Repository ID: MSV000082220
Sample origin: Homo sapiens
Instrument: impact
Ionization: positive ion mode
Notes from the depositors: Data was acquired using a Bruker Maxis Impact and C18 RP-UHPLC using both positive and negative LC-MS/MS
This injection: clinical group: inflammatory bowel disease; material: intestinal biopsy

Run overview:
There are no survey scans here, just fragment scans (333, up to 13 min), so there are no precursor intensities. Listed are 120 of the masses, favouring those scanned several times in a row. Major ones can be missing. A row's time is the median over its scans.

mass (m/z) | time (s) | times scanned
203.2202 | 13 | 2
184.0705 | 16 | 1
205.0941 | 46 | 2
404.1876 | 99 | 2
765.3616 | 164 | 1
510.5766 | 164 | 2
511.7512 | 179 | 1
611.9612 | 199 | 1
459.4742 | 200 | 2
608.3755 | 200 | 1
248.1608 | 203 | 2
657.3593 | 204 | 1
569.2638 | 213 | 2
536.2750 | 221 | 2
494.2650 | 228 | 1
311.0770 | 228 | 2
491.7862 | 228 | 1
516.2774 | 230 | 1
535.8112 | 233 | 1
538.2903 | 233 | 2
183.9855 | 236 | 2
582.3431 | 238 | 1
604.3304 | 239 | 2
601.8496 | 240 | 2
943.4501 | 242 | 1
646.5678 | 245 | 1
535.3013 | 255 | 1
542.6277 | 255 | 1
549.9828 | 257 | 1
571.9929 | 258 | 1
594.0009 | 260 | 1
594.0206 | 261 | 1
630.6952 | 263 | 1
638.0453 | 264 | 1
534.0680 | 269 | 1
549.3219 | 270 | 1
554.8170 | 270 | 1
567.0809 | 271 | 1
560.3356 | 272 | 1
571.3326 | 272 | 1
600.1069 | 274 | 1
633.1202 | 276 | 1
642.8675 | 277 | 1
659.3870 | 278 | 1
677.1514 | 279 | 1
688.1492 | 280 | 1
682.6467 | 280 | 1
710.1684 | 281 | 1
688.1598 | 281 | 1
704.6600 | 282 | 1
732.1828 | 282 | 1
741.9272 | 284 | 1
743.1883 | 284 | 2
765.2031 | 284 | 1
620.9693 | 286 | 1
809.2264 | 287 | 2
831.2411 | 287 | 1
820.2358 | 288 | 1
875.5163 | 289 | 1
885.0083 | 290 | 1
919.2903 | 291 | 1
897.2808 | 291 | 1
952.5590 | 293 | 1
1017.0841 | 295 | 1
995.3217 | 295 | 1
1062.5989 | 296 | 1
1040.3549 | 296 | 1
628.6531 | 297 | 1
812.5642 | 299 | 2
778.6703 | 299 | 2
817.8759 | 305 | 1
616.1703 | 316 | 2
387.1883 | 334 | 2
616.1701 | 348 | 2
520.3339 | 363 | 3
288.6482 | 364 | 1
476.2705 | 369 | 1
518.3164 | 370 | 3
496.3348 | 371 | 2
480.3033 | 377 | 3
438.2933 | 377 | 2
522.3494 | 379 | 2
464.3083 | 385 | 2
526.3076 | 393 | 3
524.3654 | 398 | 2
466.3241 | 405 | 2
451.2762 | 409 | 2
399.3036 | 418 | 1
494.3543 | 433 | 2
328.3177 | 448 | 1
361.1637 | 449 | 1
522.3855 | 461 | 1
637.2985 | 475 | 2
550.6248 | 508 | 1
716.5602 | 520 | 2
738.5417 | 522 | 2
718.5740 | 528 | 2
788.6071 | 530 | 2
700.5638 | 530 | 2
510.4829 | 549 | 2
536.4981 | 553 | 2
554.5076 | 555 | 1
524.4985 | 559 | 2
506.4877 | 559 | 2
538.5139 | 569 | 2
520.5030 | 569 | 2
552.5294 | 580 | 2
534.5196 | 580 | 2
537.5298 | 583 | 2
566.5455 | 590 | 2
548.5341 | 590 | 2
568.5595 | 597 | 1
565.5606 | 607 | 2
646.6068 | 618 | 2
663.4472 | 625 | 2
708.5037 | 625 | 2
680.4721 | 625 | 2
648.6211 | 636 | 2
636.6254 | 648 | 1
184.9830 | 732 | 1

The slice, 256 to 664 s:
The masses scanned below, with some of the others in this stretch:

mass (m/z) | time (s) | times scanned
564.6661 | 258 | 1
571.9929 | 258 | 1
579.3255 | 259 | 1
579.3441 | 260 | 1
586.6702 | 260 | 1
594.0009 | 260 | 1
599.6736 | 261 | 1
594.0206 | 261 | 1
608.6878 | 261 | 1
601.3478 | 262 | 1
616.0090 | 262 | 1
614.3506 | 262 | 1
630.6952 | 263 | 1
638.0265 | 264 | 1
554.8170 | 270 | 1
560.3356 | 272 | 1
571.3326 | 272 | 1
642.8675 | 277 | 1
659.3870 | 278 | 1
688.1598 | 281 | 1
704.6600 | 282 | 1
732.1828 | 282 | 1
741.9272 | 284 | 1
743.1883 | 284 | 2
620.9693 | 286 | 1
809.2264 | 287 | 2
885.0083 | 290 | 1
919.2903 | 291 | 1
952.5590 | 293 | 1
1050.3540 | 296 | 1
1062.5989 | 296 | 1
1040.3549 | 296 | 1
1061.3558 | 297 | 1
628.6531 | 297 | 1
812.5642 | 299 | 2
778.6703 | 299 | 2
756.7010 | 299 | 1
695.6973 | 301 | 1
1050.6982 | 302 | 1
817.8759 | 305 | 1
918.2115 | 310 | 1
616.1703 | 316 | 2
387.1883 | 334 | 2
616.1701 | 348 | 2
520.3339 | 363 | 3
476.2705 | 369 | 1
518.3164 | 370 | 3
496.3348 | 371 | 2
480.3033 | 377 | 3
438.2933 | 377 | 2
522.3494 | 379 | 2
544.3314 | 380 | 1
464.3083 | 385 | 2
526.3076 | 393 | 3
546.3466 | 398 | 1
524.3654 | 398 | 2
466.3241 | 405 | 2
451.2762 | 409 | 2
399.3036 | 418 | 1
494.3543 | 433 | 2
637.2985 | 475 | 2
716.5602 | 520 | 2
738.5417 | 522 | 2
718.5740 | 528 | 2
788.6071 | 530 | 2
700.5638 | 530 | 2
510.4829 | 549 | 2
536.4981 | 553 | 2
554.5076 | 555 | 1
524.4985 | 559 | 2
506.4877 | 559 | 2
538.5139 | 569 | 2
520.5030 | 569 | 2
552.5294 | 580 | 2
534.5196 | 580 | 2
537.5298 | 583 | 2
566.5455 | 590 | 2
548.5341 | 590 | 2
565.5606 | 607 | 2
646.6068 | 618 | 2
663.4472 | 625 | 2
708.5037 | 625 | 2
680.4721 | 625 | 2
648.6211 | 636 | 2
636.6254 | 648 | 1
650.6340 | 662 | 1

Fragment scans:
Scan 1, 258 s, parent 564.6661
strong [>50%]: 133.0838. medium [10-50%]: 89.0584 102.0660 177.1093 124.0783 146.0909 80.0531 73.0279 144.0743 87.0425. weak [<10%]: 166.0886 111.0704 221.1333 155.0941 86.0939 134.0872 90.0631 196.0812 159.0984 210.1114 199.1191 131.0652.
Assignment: Low-mass fragments fit 89.0584 C4H9O2+, 87.0425 C4H7O2+, 73.0279 C3H5O2+. Often a marker: 89.0584 (polyethylene glycol unit); isomers are possible.

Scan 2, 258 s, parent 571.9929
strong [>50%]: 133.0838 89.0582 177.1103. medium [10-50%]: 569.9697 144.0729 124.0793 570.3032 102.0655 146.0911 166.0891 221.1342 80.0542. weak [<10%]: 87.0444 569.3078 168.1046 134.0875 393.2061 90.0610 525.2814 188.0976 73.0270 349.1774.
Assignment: Low-mass fragments fit 89.0582 C4H9O2+, 87.0444 C4H7O2+, 73.0270 C3H5O2+. Often a marker: 89.0582 (polyethylene glycol unit); isomers are possible.

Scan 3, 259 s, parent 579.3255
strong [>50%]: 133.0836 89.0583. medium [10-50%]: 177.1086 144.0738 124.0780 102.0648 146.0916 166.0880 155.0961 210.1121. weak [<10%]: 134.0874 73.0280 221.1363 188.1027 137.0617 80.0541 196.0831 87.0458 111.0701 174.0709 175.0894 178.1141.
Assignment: Low-mass fragments fit 89.0583 C4H9O2+, 87.0458 C4H7O2+, 73.0280 C3H5O2+. Often a marker: 89.0583 (polyethylene glycol unit); isomers are possible.

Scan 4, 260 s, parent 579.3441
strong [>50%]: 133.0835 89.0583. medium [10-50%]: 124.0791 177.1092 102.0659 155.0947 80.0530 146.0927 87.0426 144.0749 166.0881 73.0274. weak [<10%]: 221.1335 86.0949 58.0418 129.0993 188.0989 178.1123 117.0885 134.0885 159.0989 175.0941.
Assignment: Low-mass fragments fit 144.0749 C5H10N3O2+, 89.0583 C4H9O2+, 87.0426 C4H7O2+, 86.0949 C5H12N+, 73.0274 C3H5O2+. Often a marker: 89.0583 (polyethylene glycol unit); isomers are possible.

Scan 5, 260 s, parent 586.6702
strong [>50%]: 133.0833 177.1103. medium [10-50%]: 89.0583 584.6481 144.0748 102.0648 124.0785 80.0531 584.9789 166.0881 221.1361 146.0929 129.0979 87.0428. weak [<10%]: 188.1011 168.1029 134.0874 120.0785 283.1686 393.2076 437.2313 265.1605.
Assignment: Low-mass fragments fit 144.0748 C5H10N3O2+, 89.0583 C4H9O2+, 87.0428 C4H7O2+. Often a marker: 89.0583 (polyethylene glycol unit); isomers are possible.

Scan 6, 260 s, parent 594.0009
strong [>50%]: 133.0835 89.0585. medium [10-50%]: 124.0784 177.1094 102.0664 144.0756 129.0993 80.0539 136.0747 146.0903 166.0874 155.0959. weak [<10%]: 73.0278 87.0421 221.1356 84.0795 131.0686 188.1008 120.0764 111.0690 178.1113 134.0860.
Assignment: Low-mass fragments fit 89.0585 C4H9O2+, 87.0421 C4H7O2+, 84.0795 C5H10N+, 73.0278 C3H5O2+. Often a marker: 89.0585 (polyethylene glycol unit); isomers are possible.

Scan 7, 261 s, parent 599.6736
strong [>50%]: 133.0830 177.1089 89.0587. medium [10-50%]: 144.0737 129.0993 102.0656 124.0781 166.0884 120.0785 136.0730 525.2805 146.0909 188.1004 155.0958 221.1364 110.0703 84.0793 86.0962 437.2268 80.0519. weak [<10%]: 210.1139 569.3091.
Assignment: Low-mass fragments fit 89.0587 C4H9O2+, 86.0962 C5H12N+, 84.0793 C5H10N+. Often a marker: 89.0587 (polyethylene glycol unit); isomers are possible.

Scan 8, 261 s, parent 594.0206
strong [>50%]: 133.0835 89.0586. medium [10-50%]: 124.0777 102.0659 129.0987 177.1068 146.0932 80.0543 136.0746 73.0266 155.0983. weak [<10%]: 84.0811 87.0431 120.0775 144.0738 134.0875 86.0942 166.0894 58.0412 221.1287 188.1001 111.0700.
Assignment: Low-mass fragments fit 89.0586 C4H9O2+, 87.0431 C4H7O2+, 84.0811 C5H10N+, 73.0266 C3H5O2+. Often a marker: 89.0586 (polyethylene glycol unit); isomers are possible.

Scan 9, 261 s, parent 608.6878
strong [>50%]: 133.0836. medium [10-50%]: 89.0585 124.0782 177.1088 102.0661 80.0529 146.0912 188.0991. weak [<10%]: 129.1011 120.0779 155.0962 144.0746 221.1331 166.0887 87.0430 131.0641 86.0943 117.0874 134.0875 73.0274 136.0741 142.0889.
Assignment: Low-mass fragments fit 144.0746 C5H10N3O2+, 89.0585 C4H9O2+, 87.0430 C4H7O2+. Often a marker: 89.0585 (polyethylene glycol unit); isomers are possible.

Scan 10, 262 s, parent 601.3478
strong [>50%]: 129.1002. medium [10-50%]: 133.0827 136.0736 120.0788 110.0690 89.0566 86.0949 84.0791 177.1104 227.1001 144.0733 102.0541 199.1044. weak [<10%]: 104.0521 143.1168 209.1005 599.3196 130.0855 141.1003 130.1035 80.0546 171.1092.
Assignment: Low-mass fragments fit 102.0541 C4H8NO2+, 86.0949 C5H12N+, 84.0791 C5H10N+. Often a marker: 86.0949 (leucine or isoleucine immonium), 84.0791 (lysine or pipecolate immonium); isomers are possible.

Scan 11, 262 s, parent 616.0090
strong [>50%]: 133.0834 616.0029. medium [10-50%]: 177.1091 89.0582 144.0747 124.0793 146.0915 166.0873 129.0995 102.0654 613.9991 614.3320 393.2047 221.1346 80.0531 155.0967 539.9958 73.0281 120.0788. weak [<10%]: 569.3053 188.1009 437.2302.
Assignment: Low-mass fragments fit 144.0747 C5H10N3O2+, 89.0582 C4H9O2+, 73.0281 C3H5O2+. Often a marker: 89.0582 (polyethylene glycol unit); isomers are possible.

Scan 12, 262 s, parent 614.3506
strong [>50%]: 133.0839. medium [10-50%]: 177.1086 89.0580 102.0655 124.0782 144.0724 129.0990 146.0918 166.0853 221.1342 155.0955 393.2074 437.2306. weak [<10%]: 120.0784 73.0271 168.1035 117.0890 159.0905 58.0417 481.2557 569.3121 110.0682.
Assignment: Low-mass fragments fit 89.0580 C4H9O2+, 73.0271 C3H5O2+. Often a marker: 89.0580 (polyethylene glycol unit); isomers are possible.

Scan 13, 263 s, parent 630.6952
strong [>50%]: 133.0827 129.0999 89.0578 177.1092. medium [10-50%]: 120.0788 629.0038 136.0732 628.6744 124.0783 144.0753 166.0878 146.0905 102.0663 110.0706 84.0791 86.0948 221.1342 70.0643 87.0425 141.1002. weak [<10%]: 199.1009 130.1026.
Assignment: Low-mass fragments fit 89.0578 C4H9O2+, 87.0425 C4H7O2+, 86.0948 C5H12N+, 84.0791 C5H10N+, 70.0643 C4H8N+. Often a marker: 89.0578 (polyethylene glycol unit), 86.0948 (leucine or isoleucine immonium), 84.0791 (lysine or pipecolate immonium); isomers are possible.

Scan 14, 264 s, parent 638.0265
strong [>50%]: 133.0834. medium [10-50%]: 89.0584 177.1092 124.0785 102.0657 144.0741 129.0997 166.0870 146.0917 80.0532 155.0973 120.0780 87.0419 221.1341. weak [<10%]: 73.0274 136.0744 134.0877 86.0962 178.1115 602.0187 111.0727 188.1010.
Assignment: Low-mass fragments fit 89.0584 C4H9O2+, 86.0962 C5H12N+, 73.0274 C3H5O2+. Often a marker: 89.0584 (polyethylene glycol unit); isomers are possible.

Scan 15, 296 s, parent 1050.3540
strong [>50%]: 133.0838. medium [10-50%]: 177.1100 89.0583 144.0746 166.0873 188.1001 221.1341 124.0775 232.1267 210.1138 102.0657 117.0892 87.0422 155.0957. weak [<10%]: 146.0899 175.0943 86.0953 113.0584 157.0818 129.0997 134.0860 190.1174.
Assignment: Low-mass fragments fit 144.0746 C5H10N3O2+, 89.0583 C4H9O2+, 87.0422 C4H7O2+, 86.0953 C5H12N+. Often a marker: 89.0583 (polyethylene glycol unit); isomers are possible.

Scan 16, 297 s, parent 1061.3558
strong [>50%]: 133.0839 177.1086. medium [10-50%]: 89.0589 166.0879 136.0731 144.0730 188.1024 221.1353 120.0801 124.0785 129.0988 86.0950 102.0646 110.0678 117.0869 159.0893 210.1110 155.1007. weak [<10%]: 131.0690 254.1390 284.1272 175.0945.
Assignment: Low-mass fragments fit 89.0589 C4H9O2+, 86.0950 C5H12N+. Often a marker: 89.0589 (polyethylene glycol unit); isomers are possible.

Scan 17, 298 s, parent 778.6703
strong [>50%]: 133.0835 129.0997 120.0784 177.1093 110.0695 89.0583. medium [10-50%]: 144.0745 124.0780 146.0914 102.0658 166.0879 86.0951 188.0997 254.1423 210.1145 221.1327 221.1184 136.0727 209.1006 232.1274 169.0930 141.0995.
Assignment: Low-mass fragments fit 89.0583 C4H9O2+, 86.0951 C5H12N+. Often a marker: 89.0583 (polyethylene glycol unit), 86.0951 (leucine or isoleucine immonium); isomers are possible.

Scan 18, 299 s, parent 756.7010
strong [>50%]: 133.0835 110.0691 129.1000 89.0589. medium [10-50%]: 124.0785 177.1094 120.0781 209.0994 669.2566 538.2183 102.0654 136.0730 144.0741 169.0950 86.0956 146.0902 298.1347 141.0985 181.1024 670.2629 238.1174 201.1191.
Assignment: Low-mass fragments fit 89.0589 C4H9O2+, 86.0956 C5H12N+. Often a marker: 89.0589 (polyethylene glycol unit), 86.0956 (leucine or isoleucine immonium); isomers are possible.

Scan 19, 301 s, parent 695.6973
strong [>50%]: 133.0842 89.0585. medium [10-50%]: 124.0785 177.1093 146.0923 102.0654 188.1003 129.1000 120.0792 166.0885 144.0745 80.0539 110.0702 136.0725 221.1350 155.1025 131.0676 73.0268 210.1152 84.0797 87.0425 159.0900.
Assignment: Low-mass fragments fit 89.0585 C4H9O2+, 87.0425 C4H7O2+, 84.0797 C5H10N+, 73.0268 C3H5O2+. Often a marker: 89.0585 (polyethylene glycol unit); isomers are possible.

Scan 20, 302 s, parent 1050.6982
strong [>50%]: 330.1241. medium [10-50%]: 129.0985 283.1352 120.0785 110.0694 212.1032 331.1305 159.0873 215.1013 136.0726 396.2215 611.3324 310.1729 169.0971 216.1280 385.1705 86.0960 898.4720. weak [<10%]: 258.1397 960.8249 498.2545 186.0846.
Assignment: Low-mass fragments fit 86.0960 C5H12N+.

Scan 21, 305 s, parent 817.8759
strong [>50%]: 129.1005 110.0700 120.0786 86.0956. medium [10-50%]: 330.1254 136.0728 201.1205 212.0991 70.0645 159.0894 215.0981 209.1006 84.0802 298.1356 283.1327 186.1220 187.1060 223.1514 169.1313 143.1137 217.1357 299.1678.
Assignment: Low-mass fragments fit 86.0956 C5H12N+, 84.0802 C5H10N+, 70.0645 C4H8N+. Often a marker: 86.0956 (leucine or isoleucine immonium), 84.0802 (lysine or pipecolate immonium), 70.0645 (proline immonium); isomers are possible.

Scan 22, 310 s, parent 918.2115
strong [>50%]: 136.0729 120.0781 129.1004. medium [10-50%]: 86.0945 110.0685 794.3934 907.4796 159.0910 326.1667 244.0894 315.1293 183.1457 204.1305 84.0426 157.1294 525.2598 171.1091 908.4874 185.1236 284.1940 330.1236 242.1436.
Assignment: Low-mass fragments fit 86.0945 C5H12N+. Often a marker: 86.0945 (leucine or isoleucine immonium); isomers are possible.

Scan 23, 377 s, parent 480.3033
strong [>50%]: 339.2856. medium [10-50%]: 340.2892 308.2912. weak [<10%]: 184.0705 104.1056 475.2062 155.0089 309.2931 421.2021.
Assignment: The ion is C23H47NO7P+. Estimated probability 1.00. Likely class: Glycerophospholipids.
Peaks: 104.1056: C5H14NO+; 155.0089: C3H8O5P+; 308.2912: C20H38NO+ (C3H9O6P lost); 339.2856: C21H39O3+ (C2H8NO4P lost)

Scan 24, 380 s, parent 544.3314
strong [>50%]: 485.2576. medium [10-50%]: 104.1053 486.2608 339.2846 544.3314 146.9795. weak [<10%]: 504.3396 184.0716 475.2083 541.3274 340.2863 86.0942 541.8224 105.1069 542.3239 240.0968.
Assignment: Likely formula C26H52NO7P ([M+Na]+, ion C26H52NNaO7P+). Estimated probability 0.99.
Peaks: 104.1053: C5H14NO+; 339.2846: C19H40NaO3+; 485.2576: C23H43NaO7P+ (C3H9N lost)

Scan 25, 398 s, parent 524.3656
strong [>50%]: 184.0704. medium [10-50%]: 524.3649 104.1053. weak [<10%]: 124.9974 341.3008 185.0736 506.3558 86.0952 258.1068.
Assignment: The ion is C26H55NO7P+. Estimated probability 1.00. Likely class: Glycerophospholipids.
Peaks: 104.1053: C5H14NO+; 341.3008: C21H41O3+ (C5H14NO4P lost); 506.3558: C26H53NO6P+ (H2O lost); 524.3649: C26H55NO7P+ precursor

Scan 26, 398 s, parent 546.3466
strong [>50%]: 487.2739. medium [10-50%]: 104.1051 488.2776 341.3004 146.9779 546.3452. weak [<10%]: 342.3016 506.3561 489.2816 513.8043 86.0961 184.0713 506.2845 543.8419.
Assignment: A weak lead: LPC 18:0, C26H54NO7P, [M+Na]+. Estimated probability 0.54.
Peaks: 104.1051: C5H14NO+; 341.3004: C21H41O3+; 487.2739: C23H45NaO7P+ (C3H9N lost)

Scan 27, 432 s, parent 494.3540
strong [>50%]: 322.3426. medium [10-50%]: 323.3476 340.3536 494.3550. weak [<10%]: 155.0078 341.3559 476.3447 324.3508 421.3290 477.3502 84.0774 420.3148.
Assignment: Lipid LPE O-20:1 (C25H52NO6P, [M+H]+); chains and positions are not fixed. Estimated probability 0.98.
Peaks: 322.3426: C22H44N+ (C3H9O6P lost); 340.3536: C22H46NO+ (C3H7O5P lost); 476.3447: C25H51NO5P+ (H2O lost); 494.3550: C25H53NO6P+ precursor

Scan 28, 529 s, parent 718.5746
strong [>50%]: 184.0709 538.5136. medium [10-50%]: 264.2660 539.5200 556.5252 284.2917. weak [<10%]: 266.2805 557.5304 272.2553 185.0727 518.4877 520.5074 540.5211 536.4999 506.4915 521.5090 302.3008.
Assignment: Lipid: PC O-32:1 (C40H80NO7P, [M+H]+).
Peaks: 184.0709: C5H15NO4P+; 264.2660: C18H34N+; 272.2553: C16H34NO2+; 284.2917: C18H38NO+; 518.4877: C34H64NO2+; 520.5074: C34H66NO2+ (C6H15O5P lost); 557.5304: C38H69O2+

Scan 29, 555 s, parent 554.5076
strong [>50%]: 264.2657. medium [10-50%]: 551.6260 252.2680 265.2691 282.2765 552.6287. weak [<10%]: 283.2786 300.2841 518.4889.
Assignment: Likely formula C34H67NO4 ([M+H]+, ion C34H68NO4+). This scan alone may not settle the call. Estimated probability 0.78.
Peaks: 252.2680: C17H34N+; 264.2657: C18H34N+; 282.2765: C18H36NO+

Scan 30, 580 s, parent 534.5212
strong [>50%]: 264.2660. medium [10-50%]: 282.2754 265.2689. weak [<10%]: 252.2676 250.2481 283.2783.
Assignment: Fragments are those of a ceramide. Mass fits Cer 18:1;O2/17:0, C35H69NO3, as [M+H-H2O]+.
Peaks: 252.2676: C17H34N+; 264.2660: C18H34N+; 282.2754: C18H36NO+

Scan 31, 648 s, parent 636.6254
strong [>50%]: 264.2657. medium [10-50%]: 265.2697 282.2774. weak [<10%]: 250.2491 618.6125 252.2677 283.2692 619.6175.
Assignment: Fragments are those of a ceramide. Mass fits Cer 18:1;O2/23:0, C41H81NO3, as [M+H]+. Double-bond positions are not determined.
Peaks: 252.2677: C17H34N+; 264.2657: C18H34N+; 282.2774: C18H36NO+; 618.6125: C41H80NO2+ (H2O lost)

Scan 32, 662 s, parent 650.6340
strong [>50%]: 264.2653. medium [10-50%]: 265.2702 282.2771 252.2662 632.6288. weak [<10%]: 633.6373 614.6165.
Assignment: Likely the lipid Cer 42:1;O2 (C42H83NO3, [M+H]+). Estimated probability 0.72.
Peaks: 252.2662: C17H34N+; 264.2653: C18H34N+; 282.2771: C18H36NO+; 632.6288: C42H82NO2+ (H2O lost)

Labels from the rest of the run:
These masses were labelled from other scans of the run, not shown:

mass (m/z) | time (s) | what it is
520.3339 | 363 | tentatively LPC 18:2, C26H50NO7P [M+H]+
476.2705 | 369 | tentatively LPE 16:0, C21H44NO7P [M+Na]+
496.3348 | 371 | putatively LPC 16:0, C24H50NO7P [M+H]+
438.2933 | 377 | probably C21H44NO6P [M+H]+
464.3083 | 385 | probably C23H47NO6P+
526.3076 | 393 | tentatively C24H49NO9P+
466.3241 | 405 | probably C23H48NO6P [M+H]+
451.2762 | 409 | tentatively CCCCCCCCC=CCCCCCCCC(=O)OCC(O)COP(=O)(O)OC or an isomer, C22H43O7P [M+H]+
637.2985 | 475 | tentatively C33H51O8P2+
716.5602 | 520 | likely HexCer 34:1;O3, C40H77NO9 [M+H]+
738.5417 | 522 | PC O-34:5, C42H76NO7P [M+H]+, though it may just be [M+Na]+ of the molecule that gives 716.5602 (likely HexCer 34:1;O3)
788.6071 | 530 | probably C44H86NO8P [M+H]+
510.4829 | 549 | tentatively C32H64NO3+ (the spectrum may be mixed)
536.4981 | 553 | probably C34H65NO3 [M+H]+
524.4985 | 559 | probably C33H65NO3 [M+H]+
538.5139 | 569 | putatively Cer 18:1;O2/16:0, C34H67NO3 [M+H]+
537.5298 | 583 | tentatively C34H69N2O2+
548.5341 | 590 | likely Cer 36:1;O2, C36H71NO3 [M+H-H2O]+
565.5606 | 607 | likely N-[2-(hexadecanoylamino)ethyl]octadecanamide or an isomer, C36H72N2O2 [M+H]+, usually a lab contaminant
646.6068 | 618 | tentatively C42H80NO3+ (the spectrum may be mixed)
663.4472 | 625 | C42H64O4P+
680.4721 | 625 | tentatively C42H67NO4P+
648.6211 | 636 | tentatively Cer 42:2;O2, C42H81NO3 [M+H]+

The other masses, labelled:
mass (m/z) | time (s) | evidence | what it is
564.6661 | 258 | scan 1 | unknown
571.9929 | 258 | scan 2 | unknown
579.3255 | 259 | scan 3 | unknown
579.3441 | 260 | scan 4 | unknown
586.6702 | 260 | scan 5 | unknown
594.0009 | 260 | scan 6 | unknown
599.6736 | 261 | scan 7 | unknown
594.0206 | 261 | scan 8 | unknown
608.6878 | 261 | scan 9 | unknown
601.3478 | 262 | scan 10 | unknown
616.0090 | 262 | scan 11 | unknown
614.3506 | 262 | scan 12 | unknown
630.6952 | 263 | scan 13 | unknown
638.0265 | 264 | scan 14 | unknown
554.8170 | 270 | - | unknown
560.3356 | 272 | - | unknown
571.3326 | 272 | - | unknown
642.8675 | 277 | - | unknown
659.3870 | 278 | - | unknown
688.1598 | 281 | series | likely an ethoxylated polymer, in a series 44.026 Da apart in neutral mass
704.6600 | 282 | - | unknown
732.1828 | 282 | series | likely an ethoxylated polymer, in a series 44.026 Da apart in neutral mass
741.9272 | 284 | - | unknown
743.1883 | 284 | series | likely an ethoxylated polymer, in a series 44.026 Da apart in neutral mass
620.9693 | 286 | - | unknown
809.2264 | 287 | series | likely an ethoxylated polymer, in a series 44.026 Da apart in neutral mass
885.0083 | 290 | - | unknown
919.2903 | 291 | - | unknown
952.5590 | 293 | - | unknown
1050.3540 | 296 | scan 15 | unknown
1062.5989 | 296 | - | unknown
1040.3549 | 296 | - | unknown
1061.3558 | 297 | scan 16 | unknown
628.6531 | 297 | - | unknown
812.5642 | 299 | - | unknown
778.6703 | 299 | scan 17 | unknown
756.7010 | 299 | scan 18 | unknown
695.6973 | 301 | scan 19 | unknown
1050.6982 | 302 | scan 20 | unknown
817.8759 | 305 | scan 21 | unknown
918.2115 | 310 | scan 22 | unknown
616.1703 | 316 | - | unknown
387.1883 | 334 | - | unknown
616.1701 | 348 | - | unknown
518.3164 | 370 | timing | probably [M+Na]+ of the molecule that gives 496.3348 (putatively LPC 16:0)
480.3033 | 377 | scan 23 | C23H47NO7P+
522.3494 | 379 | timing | probably [M+H]+ of the molecule that gives 544.3314 (C26H52NO7P)
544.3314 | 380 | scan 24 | probably C26H52NO7P [M+Na]+
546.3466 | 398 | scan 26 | tentatively LPC 18:0, C26H54NO7P [M+Na]+
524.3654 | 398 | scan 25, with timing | probably [M+H]+ of the molecule that gives 546.3466 (tentatively LPC 18:0)
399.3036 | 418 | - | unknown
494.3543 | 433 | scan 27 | LPE O-20:1, C25H52NO6P [M+H]+
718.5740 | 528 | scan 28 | PC O-32:1, C40H80NO7P [M+H]+
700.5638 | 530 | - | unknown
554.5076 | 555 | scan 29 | probably C34H67NO4 [M+H]+
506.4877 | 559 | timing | probably [M+H-H2O]+ of the molecule that gives 524.4985 (C33H65NO3)
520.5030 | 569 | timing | probably [M+H-H2O]+ of the molecule that gives 538.5139 (putatively Cer 18:1;O2/16:0)
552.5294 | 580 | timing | probably [M+H]+ of the molecule that gives 534.5196 (Cer 18:1;O2/17:0)
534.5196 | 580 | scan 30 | Cer 18:1;O2/17:0, C35H69NO3 [M+H-H2O]+
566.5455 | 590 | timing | probably [M+H]+ of the molecule that gives 548.5341 (likely Cer 36:1;O2)
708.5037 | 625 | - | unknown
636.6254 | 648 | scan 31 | Cer 18:1;O2/23:0, C41H81NO3 [M+H]+
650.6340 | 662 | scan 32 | likely Cer 42:1;O2, C42H83NO3 [M+H]+

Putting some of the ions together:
- At 371 s, 2 masses probably come from one molecule, putatively LPC 16:0 (C24H50NO7P): 496.3348 [M+H]+ and 518.3164 [M+Na]+.
- At 380 s, 2 masses probably come from one molecule, C26H52NO7P: 544.3314 [M+Na]+ and 522.3494 [M+H]+.
- At 398 s, 2 masses probably come from one molecule, tentatively LPC 18:0 (C26H54NO7P): 546.3466 [M+Na]+ and 524.3654 [M+H]+.
- At 559 s, 2 masses probably come from one molecule, C33H65NO3: 524.4985 [M+H]+ and 506.4877 [M+H-H2O]+.
- At 569 s, 2 masses probably come from one molecule, putatively Cer 18:1;O2/16:0 (C34H67NO3): 538.5139 [M+H]+ and 520.5030 [M+H-H2O]+.
- At 580 s, 2 masses probably come from one molecule, Cer 18:1;O2/17:0 (C35H69NO3): 534.5196 [M+H-H2O]+ and 552.5294 [M+H]+.
- At 590 s, 2 masses probably come from one molecule, likely Cer 36:1;O2 (C36H71NO3): 548.5341 [M+H-H2O]+ and 566.5455 [M+H]+.